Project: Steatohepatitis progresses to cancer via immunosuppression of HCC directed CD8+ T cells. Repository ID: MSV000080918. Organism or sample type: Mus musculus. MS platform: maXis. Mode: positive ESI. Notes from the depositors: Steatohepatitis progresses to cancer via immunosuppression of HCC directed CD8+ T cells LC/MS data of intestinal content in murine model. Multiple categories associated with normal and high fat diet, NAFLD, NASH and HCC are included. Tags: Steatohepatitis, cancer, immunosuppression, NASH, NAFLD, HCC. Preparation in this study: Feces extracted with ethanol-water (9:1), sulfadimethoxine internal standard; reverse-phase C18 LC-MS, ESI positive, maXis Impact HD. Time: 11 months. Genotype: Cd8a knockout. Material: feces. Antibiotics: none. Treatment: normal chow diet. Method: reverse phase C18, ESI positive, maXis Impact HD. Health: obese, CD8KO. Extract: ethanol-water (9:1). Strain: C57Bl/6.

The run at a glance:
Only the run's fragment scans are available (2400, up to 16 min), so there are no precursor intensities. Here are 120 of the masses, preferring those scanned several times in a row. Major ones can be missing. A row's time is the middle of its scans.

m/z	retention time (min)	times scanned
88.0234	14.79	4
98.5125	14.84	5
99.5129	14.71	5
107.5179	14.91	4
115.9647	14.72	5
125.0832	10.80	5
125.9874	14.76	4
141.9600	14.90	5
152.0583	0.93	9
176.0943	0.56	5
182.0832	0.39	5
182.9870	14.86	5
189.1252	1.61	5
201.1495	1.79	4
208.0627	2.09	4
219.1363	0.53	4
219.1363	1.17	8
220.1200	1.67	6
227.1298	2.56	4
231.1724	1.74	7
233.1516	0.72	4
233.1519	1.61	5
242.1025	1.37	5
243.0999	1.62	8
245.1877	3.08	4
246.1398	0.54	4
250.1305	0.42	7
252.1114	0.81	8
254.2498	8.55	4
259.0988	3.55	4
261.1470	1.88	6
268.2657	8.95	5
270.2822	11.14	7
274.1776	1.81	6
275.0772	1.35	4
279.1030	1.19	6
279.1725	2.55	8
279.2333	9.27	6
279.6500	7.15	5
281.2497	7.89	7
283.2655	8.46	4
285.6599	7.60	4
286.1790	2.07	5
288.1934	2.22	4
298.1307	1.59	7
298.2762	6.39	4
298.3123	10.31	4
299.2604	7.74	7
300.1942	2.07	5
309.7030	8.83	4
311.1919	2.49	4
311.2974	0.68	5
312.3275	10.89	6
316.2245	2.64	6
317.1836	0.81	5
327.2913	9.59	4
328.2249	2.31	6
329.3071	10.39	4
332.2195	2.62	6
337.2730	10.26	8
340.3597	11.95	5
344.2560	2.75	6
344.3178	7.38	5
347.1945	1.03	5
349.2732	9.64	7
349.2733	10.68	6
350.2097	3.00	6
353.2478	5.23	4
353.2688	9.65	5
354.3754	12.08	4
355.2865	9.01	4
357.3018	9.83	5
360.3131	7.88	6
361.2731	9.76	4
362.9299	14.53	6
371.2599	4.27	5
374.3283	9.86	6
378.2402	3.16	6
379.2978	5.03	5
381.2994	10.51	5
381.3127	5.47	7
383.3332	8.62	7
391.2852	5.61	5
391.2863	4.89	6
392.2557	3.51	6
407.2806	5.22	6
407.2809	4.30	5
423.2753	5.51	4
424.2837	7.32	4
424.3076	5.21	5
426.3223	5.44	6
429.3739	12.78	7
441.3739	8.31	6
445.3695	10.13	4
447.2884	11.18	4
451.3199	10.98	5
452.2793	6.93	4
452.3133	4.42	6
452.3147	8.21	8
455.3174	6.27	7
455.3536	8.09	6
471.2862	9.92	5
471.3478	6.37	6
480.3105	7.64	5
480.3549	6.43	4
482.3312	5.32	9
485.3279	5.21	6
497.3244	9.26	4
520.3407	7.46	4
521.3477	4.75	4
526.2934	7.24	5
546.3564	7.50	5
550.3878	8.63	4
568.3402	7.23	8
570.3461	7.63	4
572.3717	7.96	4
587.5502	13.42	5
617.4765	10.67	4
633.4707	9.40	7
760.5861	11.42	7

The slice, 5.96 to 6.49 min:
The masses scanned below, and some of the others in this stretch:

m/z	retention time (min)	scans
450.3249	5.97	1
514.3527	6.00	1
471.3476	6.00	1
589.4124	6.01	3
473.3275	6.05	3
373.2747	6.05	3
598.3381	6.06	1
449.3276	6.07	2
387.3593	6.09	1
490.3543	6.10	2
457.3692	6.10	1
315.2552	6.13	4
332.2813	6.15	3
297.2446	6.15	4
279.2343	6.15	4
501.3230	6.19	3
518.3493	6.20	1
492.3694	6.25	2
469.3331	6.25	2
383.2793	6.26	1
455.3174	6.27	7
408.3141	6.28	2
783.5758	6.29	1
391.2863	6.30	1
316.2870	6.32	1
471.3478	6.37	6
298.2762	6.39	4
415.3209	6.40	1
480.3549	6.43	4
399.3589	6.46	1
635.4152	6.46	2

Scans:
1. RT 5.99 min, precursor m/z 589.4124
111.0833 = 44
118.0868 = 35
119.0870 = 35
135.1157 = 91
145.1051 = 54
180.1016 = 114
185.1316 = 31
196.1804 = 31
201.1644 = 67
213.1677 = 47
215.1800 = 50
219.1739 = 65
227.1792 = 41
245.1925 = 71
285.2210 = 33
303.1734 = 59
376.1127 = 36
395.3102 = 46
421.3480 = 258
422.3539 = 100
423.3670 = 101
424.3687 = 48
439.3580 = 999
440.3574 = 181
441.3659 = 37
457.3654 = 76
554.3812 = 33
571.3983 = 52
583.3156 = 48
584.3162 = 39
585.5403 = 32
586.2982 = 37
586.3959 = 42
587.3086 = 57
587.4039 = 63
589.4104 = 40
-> Ion C35H57O7+, likely [M+H]+ of C35H56O7; structure open.
Peak formulas, by exact mass: 589.4104: C35H57O7+ precursor | 571.3983: C35H55O6+ (loss of H2O) | 457.3654: C30H49O3+ | 439.3580: C30H47O2+ | 423.3670: C30H47O+ | 421.3480: C30H45O+ | 303.1734: C22H23O+ | 245.1925: C17H25O+ | 227.1792: C17H23+ | 219.1739: C15H23O+ | 215.1800: C16H23+ | 201.1644: C15H21+

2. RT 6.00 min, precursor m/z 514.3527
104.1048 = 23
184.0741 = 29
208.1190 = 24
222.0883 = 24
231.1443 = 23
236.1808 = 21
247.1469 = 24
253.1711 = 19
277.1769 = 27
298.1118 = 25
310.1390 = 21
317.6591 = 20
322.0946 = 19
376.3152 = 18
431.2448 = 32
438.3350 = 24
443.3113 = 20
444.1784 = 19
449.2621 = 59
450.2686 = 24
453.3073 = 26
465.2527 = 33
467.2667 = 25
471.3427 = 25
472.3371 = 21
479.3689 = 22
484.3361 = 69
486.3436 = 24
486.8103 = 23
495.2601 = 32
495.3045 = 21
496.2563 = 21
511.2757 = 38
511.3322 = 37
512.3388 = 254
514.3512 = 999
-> Tentative composition C31H48NO5+. Another ion of the same compound would help confirm this.

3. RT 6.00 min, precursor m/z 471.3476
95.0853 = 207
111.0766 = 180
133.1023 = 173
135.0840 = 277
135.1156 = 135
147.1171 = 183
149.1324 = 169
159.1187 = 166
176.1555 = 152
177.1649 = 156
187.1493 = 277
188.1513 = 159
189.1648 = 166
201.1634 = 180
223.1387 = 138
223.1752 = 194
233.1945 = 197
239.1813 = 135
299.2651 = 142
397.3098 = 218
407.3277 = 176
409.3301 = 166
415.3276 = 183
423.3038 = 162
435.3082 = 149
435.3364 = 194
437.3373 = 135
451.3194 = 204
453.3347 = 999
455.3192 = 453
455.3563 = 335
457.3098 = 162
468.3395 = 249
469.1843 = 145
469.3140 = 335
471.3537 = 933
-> Tentative composition C30H47O4+.

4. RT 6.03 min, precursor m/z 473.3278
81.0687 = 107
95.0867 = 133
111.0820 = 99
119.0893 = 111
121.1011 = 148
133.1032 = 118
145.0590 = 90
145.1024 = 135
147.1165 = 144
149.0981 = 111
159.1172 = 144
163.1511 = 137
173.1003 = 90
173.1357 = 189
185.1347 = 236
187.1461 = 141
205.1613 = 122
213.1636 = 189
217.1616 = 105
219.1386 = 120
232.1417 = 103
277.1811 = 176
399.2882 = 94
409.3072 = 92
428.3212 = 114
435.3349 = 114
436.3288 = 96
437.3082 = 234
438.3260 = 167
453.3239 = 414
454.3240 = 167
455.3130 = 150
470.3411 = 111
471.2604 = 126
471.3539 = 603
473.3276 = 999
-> Tentative composition C29H45O5+.

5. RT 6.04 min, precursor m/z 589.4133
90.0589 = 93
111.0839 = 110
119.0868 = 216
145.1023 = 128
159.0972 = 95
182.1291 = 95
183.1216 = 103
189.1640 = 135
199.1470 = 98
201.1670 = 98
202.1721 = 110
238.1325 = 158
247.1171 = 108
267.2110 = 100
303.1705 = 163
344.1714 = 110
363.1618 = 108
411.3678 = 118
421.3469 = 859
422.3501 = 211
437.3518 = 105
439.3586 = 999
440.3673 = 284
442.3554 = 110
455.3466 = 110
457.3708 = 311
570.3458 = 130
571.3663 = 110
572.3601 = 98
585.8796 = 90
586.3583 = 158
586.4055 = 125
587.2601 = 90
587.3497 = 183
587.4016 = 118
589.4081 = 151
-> Tentative composition C35H57O7+.
Peak formulas, by exact mass: 589.4081: C35H57O7+ precursor | 457.3708: C30H49O3+ | 439.3586: C30H47O2+ | 437.3518: C23H49O7+ | 421.3469: C30H45O+ | 411.3678: C29H47O+ | 267.2110: C20H27+ | 247.1171: C11H19O6+ | 201.1670: C15H21+ | 199.1470: C15H19+ | 189.1640: C14H21+ | 145.1023: C11H13+ | 119.0868: C9H11+

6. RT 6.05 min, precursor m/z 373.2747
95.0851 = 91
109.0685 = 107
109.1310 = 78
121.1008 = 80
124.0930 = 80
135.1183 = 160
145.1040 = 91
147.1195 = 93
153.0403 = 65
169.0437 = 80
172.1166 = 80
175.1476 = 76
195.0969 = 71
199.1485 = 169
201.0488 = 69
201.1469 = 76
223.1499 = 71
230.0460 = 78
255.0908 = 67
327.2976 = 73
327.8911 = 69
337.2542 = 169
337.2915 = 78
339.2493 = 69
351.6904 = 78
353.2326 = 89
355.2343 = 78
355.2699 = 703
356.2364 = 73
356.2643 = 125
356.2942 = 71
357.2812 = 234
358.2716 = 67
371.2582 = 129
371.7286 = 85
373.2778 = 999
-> Tentative composition C24H37O3+.

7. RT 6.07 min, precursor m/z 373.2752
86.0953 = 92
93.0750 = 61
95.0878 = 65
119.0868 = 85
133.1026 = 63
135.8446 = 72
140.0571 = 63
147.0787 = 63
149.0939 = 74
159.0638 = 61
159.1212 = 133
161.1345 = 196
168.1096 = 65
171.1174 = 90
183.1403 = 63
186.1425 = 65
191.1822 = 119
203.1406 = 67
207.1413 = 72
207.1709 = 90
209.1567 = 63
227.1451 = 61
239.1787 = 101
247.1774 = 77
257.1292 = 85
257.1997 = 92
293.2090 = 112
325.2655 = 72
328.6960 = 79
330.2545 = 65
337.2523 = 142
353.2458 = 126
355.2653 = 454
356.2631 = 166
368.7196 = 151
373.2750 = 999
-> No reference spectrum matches. No formula scored well. Precursor loses H2O to 355.2653, 2 H2O to 337.2523. Fragments with one fitting formula: 95.0878 C7H11+, 86.0953 C5H12N+. Commonly read as 86.0953 (leucine or isoleucine immonium), though other structures fit.

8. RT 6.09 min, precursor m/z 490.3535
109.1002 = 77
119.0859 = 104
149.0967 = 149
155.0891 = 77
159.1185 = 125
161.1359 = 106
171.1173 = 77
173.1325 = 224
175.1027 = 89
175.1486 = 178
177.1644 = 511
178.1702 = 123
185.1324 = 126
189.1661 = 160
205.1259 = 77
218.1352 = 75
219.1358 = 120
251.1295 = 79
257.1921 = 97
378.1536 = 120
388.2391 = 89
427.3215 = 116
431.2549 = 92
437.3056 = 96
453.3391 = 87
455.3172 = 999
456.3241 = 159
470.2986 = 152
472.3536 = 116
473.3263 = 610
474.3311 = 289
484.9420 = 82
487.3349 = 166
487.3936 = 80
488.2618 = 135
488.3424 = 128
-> Tentative composition C29H48NO5+.
Peak formulas, by exact mass: 473.3263: C29H45O5+ (loss of NH3) | 455.3172: C29H43O4+ (loss of H2O + NH3) | 437.3056: C29H41O3+ (loss of 2 H2O + NH3) | 427.3215: C28H43O3+ (loss of CH5NO2) | 257.1921: C18H25O+ | 251.1295: C14H19O4+ | 205.1259: C13H17O2+ | 189.1661: C14H21+ | 185.1324: C14H17+ | 177.1644: C13H21+ | 175.1486: C13H19+ | 173.1325: C13H17+ | 171.1173: C13H15+ | 159.1185: C12H15+ | 149.0967: C10H13O+ | 119.0859: C9H11+ | 109.1002: C8H13+

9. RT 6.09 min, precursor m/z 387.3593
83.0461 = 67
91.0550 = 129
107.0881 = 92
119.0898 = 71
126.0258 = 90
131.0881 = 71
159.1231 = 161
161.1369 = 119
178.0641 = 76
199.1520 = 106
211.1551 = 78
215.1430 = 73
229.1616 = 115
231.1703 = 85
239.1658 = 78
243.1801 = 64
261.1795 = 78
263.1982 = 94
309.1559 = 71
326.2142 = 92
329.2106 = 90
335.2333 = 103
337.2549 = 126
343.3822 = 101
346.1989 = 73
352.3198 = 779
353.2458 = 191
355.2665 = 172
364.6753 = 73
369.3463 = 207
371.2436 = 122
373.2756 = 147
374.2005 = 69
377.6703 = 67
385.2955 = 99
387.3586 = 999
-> Tentative composition C22H47N2O3+. A better scan would help confirm this.

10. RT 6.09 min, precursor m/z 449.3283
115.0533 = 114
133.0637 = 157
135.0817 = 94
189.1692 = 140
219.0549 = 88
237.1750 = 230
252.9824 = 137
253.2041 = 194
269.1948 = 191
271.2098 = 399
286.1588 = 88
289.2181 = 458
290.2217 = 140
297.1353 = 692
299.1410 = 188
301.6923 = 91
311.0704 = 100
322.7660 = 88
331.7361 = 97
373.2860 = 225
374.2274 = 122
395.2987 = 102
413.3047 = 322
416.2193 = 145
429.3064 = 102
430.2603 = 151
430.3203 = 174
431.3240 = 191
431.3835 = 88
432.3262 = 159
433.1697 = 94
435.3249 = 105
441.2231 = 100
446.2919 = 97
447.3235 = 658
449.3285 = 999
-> Tentative composition C27H45O5+.

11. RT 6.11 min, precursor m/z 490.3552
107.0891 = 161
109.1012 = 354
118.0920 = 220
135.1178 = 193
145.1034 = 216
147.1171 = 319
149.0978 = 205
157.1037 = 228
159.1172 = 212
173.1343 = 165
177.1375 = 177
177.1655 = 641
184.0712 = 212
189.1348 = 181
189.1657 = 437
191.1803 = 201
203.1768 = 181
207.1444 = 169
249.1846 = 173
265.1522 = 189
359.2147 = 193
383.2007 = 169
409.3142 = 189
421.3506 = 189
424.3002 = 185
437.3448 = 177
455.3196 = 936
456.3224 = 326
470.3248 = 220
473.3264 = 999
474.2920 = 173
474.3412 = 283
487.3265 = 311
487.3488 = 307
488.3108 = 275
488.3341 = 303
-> Tentative composition C29H48NO5+.
Peak formulas, by exact mass: 473.3264: C29H45O5+ (loss of NH3) | 455.3196: C29H43O4+ (loss of H2O + NH3) | 409.3142: C28H41O2+ | 249.1846: C16H25O2+ | 191.1803: C14H23+ | 189.1657: C14H21+ | 177.1655: C13H21+ | 173.1343: C13H17+ | 159.1172: C12H15+ | 157.1037: C12H13+ | 149.0978: C10H13O+ | 147.1171: C11H15+ | 145.1034: C11H13+ | 135.1178: C10H15+ | 109.1012: C8H13+

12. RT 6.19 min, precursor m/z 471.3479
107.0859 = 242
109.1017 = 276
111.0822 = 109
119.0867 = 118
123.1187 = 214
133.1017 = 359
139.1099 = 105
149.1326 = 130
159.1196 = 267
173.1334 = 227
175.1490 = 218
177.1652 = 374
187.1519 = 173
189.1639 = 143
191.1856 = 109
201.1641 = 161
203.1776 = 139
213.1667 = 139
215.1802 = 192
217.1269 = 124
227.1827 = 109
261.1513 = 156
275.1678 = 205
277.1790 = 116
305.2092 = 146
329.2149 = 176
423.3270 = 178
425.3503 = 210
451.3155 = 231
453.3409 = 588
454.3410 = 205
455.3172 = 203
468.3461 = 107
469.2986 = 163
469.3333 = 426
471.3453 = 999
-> [M+H]+ of C30H46O4, probably enoxolone, CC1(C(=O)O)CCC2(C)CCC3(C)C(=CC(=O)C4C5(C)CCC(O)C(C)(C)C5CCC43C)C2C1.
Peak formulas, by exact mass: 471.3453: C30H47O4+ precursor | 455.3172: C29H43O4+ (loss of CH4) | 453.3409: C30H45O3+ (loss of H2O) | 423.3270: C29H43O2+ (loss of CH4O2) | 329.2149: C21H29O3+ | 277.1790: C17H25O3+ | 275.1678: C17H23O3+ | 261.1513: C16H21O3+ | 227.1827: C17H23+ | 215.1802: C16H23+ | 213.1667: C16H21+ | 201.1641: C15H21+ | 189.1639: C14H21+ | 177.1652: C13H21+ | 175.1490: C13H19+ | 173.1334: C13H17+ | 159.1196: C12H15+ | 149.1326: C11H17+ | 133.1017: C10H13+ | 123.1187: C9H15+ | 119.0867: C9H11+ | 111.0822: C7H11O+ | 109.1017: C8H13+ | 107.0859: C8H11+
Candidates for C30H46O4 [M+H]+, with the chance of each: enoxolone, CC1(C(=O)O)CCC2(C)CCC3(C)C(=CC(=O)C4C5(C)CCC(O)C(C)(C)C5CCC43C)C2C1 (0.78) | other (0.22)

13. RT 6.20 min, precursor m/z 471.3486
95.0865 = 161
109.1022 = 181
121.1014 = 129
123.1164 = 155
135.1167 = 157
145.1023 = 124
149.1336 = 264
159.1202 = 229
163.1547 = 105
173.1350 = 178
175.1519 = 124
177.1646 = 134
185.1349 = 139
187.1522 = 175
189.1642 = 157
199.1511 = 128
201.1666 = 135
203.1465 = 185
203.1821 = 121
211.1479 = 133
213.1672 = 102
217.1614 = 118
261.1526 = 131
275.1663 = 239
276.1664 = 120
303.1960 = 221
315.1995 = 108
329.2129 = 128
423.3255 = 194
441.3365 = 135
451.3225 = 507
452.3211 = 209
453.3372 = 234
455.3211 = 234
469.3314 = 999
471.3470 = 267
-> Ion formula C30H47O4+; adduct and structure open.
Peak formulas, by exact mass: 471.3470: C30H47O4+ precursor | 455.3211: C29H43O4+ (loss of CH4) | 453.3372: C30H45O3+ (loss of H2O) | 441.3365: C29H45O3+ (loss of CH2O) | 423.3255: C29H43O2+ (loss of CH4O2) | 329.2129: C21H29O3+ | 315.1995: C20H27O3+ | 303.1960: C19H27O3+ | 275.1663: C17H23O3+ | 261.1526: C16H21O3+ | 217.1614: C15H21O+ | 213.1672: C16H21+ | 211.1479: C16H19+ | 203.1821: C15H23+ | 203.1465: C14H19O+ | 201.1666: C15H21+ | 199.1511: C15H19+ | 189.1642: C14H21+ | 185.1349: C14H17+ | 177.1646: C13H21+ | 173.1350: C13H17+ | 149.1336: C11H17+ | 145.1023: C11H13+ | 135.1167: C10H15+ | 123.1164: C9H15+ | 121.1014: C9H13+ | 109.1022: C8H13+ | 95.0865: C7H11+

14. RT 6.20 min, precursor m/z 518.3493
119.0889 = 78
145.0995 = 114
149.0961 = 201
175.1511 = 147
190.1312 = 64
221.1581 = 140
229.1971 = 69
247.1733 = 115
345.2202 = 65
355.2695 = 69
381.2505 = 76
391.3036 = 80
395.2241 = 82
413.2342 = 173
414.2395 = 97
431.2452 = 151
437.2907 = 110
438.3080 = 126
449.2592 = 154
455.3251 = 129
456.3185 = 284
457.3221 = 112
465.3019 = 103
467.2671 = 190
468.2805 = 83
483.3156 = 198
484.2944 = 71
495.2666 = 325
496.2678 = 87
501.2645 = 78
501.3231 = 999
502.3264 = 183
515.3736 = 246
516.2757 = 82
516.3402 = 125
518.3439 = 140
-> Tentative composition C30H48NO6+. Another ion of the same compound would help confirm this.
Peak formulas, by exact mass: 501.3231: C30H45O6+ (loss of NH3) | 483.3156: C30H43O5+ (loss of H2O + NH3) | 465.3019: C30H41O4+ (loss of 2 H2O + NH3) | 456.3185: C28H42NO4+ (loss of C2H6O2) | 438.3080: C28H40NO3+ | 437.2907: C25H41O6+ (loss of C5H7N) | 431.2452: C25H35O6+ (loss of C5H13N) | 247.1733: C16H23O2+ | 229.1971: C17H25+ | 175.1511: C13H19+ | 149.0961: C10H13O+

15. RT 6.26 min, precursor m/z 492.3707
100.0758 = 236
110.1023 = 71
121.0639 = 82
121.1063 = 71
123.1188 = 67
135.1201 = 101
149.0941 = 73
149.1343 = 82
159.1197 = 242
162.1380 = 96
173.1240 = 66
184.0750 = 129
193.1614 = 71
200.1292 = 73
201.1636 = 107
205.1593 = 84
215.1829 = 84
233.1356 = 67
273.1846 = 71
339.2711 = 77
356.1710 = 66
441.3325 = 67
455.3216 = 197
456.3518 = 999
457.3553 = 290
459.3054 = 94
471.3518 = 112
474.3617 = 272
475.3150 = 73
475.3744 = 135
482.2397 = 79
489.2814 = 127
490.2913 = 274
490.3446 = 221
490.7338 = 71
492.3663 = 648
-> Tentative composition C29H50NO5+. Likely class: Steroids and steroid derivatives.
Peak formulas, by exact mass: 492.3663: C29H50NO5+ precursor | 474.3617: C29H48NO4+ (loss of H2O) | 456.3518: C29H46NO3+ (loss of 2 H2O) | 273.1846: C18H25O2+ | 233.1356: C18H17+ | 215.1829: C16H23+ | 205.1593: C14H21O+ | 201.1636: C15H21+ | 200.1292: C10H18NO3+ | 193.1614: C13H21O+ | 184.0750: C12H10NO+ | 149.1343: C11H17+ | 123.1188: C9H15+ | 121.0639: C8H9O+ | 100.0758: C5H10NO+

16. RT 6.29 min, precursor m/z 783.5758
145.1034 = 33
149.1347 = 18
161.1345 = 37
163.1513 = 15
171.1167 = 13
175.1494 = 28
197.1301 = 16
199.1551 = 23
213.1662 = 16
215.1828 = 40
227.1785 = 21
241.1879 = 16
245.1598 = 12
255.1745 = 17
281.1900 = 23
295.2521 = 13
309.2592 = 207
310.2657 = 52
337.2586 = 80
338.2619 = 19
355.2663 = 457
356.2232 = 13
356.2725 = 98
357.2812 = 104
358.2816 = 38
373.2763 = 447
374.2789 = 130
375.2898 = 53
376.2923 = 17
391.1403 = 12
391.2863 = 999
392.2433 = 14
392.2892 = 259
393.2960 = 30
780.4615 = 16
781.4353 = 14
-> Tentative composition C48H79O8+. A better scan would help confirm this.
Peak formulas, by exact mass: 391.2863: C24H39O4+ | 375.2898: C24H39O3+ | 373.2763: C24H37O3+ | 357.2812: C24H37O2+ | 355.2663: C24H35O2+ | 337.2586: C17H37O6+ | 309.2592: C23H33+

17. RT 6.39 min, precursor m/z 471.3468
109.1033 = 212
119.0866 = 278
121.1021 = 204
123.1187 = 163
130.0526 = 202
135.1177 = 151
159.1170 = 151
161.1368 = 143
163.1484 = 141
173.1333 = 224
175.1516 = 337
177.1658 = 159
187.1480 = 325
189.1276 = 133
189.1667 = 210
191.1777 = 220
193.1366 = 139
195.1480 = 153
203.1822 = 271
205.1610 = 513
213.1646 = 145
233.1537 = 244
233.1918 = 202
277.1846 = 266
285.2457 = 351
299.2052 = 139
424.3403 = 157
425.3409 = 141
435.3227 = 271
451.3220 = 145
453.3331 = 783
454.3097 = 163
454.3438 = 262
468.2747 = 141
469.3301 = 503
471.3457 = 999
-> Tentative composition C30H47O4+.
Peak formulas, by exact mass: 471.3457: C30H47O4+ precursor | 425.3409: C29H45O2+ (loss of CH2O2) | 299.2052: C20H27O2+ | 285.2457: C17H33O3+ | 277.1846: C17H25O3+ | 233.1918: C16H25O+ | 233.1537: C15H21O2+ | 213.1646: C16H21+ | 205.1610: C14H21O+ | 203.1822: C15H23+ | 189.1667: C14H21+ | 189.1276: C13H17O+ | 187.1480: C14H19+ | 177.1658: C13H21+ | 173.1333: C13H17+ | 163.1484: C12H19+ | 159.1170: C12H15+ | 135.1177: C10H15+ | 123.1187: C9H15+ | 121.1021: C9H13+ | 119.0866: C9H11+ | 109.1033: C8H13+

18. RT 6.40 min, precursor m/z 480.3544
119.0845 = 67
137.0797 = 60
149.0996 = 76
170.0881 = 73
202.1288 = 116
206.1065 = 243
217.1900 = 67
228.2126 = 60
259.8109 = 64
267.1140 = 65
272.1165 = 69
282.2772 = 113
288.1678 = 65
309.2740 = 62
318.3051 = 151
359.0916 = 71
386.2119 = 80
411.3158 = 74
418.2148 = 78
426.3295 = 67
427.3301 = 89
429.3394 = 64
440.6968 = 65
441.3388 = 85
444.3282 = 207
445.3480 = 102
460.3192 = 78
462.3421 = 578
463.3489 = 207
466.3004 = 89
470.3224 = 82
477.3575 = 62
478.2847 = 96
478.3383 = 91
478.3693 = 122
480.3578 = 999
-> Tentative composition C24H50NO8+. A better scan would help confirm this.

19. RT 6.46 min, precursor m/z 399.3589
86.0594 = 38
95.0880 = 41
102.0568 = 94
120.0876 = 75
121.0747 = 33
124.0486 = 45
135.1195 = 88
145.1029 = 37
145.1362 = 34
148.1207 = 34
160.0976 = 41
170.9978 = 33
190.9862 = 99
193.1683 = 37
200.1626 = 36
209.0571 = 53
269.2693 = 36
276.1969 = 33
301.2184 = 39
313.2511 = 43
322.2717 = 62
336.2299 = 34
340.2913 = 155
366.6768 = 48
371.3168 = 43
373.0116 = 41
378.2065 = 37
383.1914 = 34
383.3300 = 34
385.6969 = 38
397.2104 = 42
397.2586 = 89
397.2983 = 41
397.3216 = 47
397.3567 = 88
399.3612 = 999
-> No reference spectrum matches. No formula scored well. Fragments with one fitting formula: 145.1362 C7H17N2O+, 135.1195 C10H15+, 102.0568 C4H8NO2+, 86.0594 C4H8NO+.

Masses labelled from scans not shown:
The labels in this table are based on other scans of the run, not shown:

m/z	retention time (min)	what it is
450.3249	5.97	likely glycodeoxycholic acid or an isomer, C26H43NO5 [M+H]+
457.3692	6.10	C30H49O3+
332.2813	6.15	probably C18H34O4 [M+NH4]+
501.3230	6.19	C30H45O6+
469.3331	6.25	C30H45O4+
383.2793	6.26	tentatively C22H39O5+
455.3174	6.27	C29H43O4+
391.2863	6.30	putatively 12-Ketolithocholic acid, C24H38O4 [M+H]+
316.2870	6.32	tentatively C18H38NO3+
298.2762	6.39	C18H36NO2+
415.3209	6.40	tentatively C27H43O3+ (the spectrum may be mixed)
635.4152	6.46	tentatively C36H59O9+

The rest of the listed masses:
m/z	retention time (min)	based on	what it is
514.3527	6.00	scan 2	tentatively C31H48NO5+
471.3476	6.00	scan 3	tentatively C30H47O4+
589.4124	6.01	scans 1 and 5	probably C35H56O7 [M+H]+
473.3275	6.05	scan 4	tentatively C29H45O5+
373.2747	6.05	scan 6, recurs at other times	tentatively C24H37O3+ (perhaps background, or a peak's tail)
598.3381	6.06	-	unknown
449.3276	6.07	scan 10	tentatively C27H45O5+
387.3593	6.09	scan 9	tentatively C22H47N2O3+
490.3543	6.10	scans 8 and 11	tentatively C29H48NO5+
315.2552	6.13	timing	probably [M+H]+ of the molecule that gives 332.2813 (C18H34O4)
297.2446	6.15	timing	probably [M+H-H2O]+ of the molecule that gives 332.2813 (C18H34O4)
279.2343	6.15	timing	probably [M+H-2H2O]+ of the molecule that gives 332.2813 (C18H34O4)
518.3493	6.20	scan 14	tentatively C30H48NO6+
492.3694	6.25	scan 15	tentatively C29H50NO5+
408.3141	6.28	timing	probably [M+NH4]+ of the molecule that gives 391.2863 (putatively 12-Ketolithocholic acid)
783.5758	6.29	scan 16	tentatively C48H79O8+
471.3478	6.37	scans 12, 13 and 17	likely enoxolone, C30H46O4 [M+H]+
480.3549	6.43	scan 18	tentatively C24H50NO8+
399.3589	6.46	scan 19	unknown

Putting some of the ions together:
- At 6.15 min, 4 masses probably come from one molecule, C18H34O4: 332.2813 [M+NH4]+, 315.2552 [M+H]+, 297.2446 [M+H-H2O]+ and 279.2343 [M+H-2H2O]+.
- At 6.30 min, 2 masses probably come from one molecule, putatively 12-Ketolithocholic acid (C24H38O4): 391.2863 [M+H]+ and 408.3141 [M+NH4]+.